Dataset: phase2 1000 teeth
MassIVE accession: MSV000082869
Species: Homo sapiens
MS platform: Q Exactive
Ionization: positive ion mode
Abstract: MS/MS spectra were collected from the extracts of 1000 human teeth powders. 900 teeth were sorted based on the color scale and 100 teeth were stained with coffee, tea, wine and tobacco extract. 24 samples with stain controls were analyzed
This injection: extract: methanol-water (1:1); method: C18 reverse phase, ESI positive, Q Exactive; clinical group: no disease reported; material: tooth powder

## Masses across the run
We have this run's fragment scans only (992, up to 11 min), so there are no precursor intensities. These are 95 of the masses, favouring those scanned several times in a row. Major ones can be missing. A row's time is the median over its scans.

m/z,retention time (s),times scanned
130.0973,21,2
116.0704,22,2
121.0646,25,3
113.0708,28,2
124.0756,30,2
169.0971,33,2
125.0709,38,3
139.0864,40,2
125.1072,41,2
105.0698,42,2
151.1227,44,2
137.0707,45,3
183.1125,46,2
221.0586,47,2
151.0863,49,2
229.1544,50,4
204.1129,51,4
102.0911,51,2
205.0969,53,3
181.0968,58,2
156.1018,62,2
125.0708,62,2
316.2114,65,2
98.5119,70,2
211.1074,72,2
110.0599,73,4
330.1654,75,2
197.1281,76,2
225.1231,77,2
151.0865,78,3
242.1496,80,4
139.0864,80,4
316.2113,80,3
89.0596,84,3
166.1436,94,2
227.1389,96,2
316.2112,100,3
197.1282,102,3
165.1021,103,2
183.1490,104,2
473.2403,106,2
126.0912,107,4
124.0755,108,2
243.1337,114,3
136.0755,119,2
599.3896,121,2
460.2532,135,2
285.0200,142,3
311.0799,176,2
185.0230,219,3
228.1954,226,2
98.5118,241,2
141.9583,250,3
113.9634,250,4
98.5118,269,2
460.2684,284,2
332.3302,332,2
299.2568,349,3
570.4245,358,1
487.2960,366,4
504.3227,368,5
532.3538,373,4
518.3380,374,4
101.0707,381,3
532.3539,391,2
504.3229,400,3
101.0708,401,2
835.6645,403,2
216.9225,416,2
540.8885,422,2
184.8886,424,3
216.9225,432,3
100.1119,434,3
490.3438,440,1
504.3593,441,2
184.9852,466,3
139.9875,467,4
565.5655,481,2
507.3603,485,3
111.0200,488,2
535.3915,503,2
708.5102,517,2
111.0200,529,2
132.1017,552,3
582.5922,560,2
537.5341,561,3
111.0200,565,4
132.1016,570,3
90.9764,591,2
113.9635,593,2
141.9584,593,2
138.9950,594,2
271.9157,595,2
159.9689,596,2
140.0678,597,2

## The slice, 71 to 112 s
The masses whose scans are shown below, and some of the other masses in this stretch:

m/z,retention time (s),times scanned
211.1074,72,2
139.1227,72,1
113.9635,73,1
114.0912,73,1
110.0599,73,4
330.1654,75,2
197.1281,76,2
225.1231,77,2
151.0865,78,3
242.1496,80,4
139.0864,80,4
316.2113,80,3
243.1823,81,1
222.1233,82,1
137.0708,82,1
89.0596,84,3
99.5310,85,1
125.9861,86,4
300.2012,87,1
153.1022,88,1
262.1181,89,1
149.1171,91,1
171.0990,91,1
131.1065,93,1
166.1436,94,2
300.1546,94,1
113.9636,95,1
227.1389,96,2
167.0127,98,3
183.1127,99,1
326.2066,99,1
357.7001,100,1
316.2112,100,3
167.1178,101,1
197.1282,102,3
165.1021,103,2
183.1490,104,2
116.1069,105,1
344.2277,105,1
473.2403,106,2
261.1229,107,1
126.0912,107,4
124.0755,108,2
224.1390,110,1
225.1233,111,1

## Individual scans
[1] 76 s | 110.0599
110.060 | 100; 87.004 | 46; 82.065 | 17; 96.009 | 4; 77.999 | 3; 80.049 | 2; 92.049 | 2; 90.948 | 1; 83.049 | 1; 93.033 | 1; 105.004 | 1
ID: Mass differences fit CO to 82.065. Assigned product ions: 82.065 C5H8N+, 80.049 C5H6N+. Tentative composition C6H8NO+.

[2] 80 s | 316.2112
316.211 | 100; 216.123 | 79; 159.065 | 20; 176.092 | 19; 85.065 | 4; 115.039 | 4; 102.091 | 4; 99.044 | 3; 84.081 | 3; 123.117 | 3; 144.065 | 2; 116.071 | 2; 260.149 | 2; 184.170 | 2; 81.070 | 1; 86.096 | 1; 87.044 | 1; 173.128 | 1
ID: Assigned product ions: 216.123 C10H18NO4+, 176.092 C7H14NO4+, 159.065 C7H11O4+, 85.065 C5H9O+. Tentatively COC(=O)CCC(=O)OCCN1C(C)(C)CC(O)CC1(C)C (C16H29NO5, [M+H]+). Estimated probability 0.66.
Possible structures for C16H29NO5 [M+H]+ (probability): COC(=O)CCC(=O)OCCN1C(C)(C)CC(O)CC1(C)C (66%); C=C(CC(=O)OC)OOCCN1C(C)(C)CC(O)CC1(C)C (6%); COC(=O)CCC(=O)OCCN1C(C)(C)CCC(O)C1(C)C (3%); other (25%)

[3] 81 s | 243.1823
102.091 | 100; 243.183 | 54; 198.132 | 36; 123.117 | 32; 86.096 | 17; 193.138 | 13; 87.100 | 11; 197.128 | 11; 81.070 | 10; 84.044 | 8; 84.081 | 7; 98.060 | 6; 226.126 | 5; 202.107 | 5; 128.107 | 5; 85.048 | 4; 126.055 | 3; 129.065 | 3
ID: By mass alone: 123.117 C9H15+, 102.091 C5H12NO+, 86.096 C5H12N+, 84.044 C4H6NO+, 81.070 C6H9+.

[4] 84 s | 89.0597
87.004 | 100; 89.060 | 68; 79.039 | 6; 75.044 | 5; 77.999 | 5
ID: Composition C4H9O2+; not identified further. This scan alone may not settle the call.

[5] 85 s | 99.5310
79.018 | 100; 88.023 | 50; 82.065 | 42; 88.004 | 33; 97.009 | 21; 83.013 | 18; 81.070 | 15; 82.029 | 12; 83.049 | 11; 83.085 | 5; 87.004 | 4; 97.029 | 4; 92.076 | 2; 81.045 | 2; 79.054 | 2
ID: Unassigned.

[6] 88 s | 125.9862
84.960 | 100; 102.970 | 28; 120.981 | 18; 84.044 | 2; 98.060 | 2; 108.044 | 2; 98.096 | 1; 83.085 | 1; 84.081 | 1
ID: Reads as calcium adduct ion (CaC3H4NO2+). Estimated probability 0.65.

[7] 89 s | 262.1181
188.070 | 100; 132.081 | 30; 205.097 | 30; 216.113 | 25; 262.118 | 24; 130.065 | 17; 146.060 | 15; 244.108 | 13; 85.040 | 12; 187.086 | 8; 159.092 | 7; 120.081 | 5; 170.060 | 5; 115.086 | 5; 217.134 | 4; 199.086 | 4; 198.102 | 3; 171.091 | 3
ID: Mass differences fit H2O to 244.108, CH2O2 to 216.113. Peaks explained: 216.113 C12H14N3O+, 205.097 C11H13N2O2+, 188.070 C11H10NO2+, 132.081 C9H10N+. Tentatively Glycyl-tryptophan, NCC(=O)NC(Cc1c[nH]c2ccccc12)C(=O)O or a related isomer (C13H15N3O3, [M+H]+). Estimated probability 0.68. Class: Carboxylic acids and derivatives.

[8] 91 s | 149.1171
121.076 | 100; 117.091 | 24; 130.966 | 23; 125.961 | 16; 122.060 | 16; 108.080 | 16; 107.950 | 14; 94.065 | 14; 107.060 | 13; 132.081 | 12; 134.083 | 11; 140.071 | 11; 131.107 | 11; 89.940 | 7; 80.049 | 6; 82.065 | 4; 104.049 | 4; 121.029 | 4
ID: Mass differences fit H2O to 131.107, CH4O to 117.091. Tentative composition C7H17O3+. This scan alone may not settle the call.

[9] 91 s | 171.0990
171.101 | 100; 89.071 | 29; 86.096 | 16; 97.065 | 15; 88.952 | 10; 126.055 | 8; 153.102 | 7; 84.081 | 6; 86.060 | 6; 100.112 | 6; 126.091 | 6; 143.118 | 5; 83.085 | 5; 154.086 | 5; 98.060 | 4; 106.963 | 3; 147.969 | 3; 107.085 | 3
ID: By mass alone: 126.055 C6H8NO2+, 98.060 C5H8NO+, 97.065 C6H9O+.

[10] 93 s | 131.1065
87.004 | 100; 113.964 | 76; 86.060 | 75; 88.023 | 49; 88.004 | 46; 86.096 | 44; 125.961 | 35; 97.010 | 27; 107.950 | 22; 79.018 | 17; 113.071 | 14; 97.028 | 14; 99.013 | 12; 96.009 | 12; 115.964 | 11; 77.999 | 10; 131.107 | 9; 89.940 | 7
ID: By mass alone: 86.096 C5H12N+, 86.060 C4H8NO+.

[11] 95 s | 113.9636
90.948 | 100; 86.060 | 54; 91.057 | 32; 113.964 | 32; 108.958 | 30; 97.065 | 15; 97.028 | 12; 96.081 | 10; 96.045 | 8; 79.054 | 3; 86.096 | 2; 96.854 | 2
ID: No confident match or formula.

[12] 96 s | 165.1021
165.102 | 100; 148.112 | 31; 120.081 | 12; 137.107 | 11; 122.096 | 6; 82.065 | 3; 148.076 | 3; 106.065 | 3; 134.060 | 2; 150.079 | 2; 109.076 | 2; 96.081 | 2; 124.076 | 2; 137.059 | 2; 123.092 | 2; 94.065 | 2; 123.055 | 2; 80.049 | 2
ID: Mass differences fit CO to 137.107, HNCO to 122.096, CH3NO to 120.081. Assigned ions: 148.076 C9H10NO+, 137.107 C8H13N2+, 122.096 C8H12N+, 120.081 C8H10N+, 106.065 C7H8N+, 82.065 C5H8N+. Composition C9H13N2O+; not identified further. Estimated probability 0.93.

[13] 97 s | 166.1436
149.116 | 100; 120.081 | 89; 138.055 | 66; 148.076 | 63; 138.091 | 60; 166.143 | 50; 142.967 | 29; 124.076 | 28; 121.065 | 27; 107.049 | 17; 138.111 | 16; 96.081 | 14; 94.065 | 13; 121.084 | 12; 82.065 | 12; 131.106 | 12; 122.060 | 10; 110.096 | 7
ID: Mass differences fit H2O + NH3 to 131.106. Tentative composition C7H20NO3+. This scan alone may not settle the call.

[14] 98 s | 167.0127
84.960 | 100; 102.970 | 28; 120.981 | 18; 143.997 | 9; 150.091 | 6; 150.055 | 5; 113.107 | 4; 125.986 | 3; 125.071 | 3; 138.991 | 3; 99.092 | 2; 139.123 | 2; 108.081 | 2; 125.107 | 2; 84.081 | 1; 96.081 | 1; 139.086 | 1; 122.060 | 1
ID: Likely inorganic or metal-containing ion. Estimated probability 0.80.

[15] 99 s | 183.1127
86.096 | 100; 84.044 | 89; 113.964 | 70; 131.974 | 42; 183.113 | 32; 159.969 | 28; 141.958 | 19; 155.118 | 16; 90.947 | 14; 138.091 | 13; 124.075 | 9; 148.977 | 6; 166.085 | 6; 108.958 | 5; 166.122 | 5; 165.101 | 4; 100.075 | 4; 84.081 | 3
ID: Mass differences fit CO to 155.118, CH3NO to 138.091. Assigned product ions: 86.096 C5H12N+, 84.044 C4H6NO+. Tentative composition C9H15N2O2+. Estimated probability 0.59.

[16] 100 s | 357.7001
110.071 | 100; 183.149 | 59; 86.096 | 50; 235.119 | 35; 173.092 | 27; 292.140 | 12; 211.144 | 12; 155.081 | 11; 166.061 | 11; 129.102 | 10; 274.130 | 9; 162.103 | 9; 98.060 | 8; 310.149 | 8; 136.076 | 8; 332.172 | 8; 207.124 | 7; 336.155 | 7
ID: By mass alone: 136.076 C8H10NO+, 110.071 C5H8N3+, 86.096 C5H12N+.

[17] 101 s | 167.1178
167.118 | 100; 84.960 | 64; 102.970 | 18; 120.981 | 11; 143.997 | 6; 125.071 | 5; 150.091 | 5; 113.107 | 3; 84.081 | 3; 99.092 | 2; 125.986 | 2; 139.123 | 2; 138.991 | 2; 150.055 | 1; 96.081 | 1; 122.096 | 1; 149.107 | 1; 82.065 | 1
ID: Tentative composition C9H15N2O+. This scan alone may not settle the call.

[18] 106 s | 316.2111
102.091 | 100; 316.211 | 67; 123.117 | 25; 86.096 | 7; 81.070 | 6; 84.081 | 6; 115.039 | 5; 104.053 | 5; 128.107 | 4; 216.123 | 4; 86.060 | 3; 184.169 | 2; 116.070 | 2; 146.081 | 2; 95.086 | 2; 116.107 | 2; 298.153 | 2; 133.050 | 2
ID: Peaks explained: 123.117 C9H15+, 115.039 C5H7O3+, 102.091 C5H12NO+, 86.096 C5H12N+, 84.081 C5H10N+, 81.070 C6H9+. Ion C16H30NO5+, likely [M+H]+ of C16H29NO5; structure open. Estimated probability 0.89. Class: Fatty Acyls.
Possible structures for C16H29NO5 [M+H]+ (probability): COC(=O)CCC(=O)OCCN1C(C)(C)CC(O)CC1(C)C (11%); CC1(C)CC(OC(=O)CCCC(=O)O)CC(C)(C)N1CCO (in silico) (3%); COC(=O)CCC(=O)OC1CC(C)(C)N(CCO)C(C)(C)C1 (in silico) (3%); other (83%)

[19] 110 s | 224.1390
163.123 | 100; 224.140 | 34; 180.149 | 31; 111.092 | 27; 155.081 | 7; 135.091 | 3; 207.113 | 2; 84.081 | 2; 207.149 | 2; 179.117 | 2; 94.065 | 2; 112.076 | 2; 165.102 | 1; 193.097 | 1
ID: Mass differences fit CO2 to 180.149. Ion C11H18N3O2+, likely [M+H]+ of C11H17N3O2; structure open. This scan alone may not settle the call. Estimated probability 0.76.

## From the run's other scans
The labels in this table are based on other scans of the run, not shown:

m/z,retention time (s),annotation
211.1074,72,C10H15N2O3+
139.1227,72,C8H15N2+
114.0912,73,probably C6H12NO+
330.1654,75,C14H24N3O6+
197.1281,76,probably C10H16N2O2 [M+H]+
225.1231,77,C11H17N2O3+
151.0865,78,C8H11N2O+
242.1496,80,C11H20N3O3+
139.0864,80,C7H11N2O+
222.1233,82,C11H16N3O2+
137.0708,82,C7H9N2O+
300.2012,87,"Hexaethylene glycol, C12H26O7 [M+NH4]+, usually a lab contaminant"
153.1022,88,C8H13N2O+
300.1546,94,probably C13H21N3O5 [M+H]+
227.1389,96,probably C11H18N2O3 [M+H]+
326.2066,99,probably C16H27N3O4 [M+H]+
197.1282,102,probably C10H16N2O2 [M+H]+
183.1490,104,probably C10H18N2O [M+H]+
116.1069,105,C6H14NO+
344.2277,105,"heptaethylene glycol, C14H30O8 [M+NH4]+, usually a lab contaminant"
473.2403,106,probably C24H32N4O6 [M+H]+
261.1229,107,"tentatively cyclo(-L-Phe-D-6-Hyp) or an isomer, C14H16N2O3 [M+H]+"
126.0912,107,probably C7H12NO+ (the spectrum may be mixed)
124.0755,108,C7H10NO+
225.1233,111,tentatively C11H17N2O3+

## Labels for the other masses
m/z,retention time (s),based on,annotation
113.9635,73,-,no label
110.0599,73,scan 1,tentatively C6H8NO+
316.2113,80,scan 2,"tentatively COC(=O)CCC(=O)OCCN1C(C)(C)CC(O)CC1(C)C, C16H29NO5 [M+H]+, usually a lab contaminant"
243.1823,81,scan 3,no label
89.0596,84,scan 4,probably C4H9O2+
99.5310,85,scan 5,no label
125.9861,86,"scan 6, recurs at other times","probably a calcium adduct ion (perhaps background, or a peak's tail)"
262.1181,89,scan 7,"tentatively Glycyl-tryptophan or an isomer, C13H15N3O3 [M+H]+"
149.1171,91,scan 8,tentatively C7H17O3+
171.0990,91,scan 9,no label
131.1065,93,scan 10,no label
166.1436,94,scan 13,tentatively C7H20NO3+
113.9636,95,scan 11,no label
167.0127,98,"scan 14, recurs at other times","probably an inorganic or metal-containing ion (perhaps background, or a peak's tail)"
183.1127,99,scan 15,tentatively C9H15N2O2+
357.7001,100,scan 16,no label
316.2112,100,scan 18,probably C16H29NO5 [M+H]+
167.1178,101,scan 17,tentatively C9H15N2O+
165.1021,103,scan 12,C9H13N2O+
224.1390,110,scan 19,probably C11H17N3O2 [M+H]+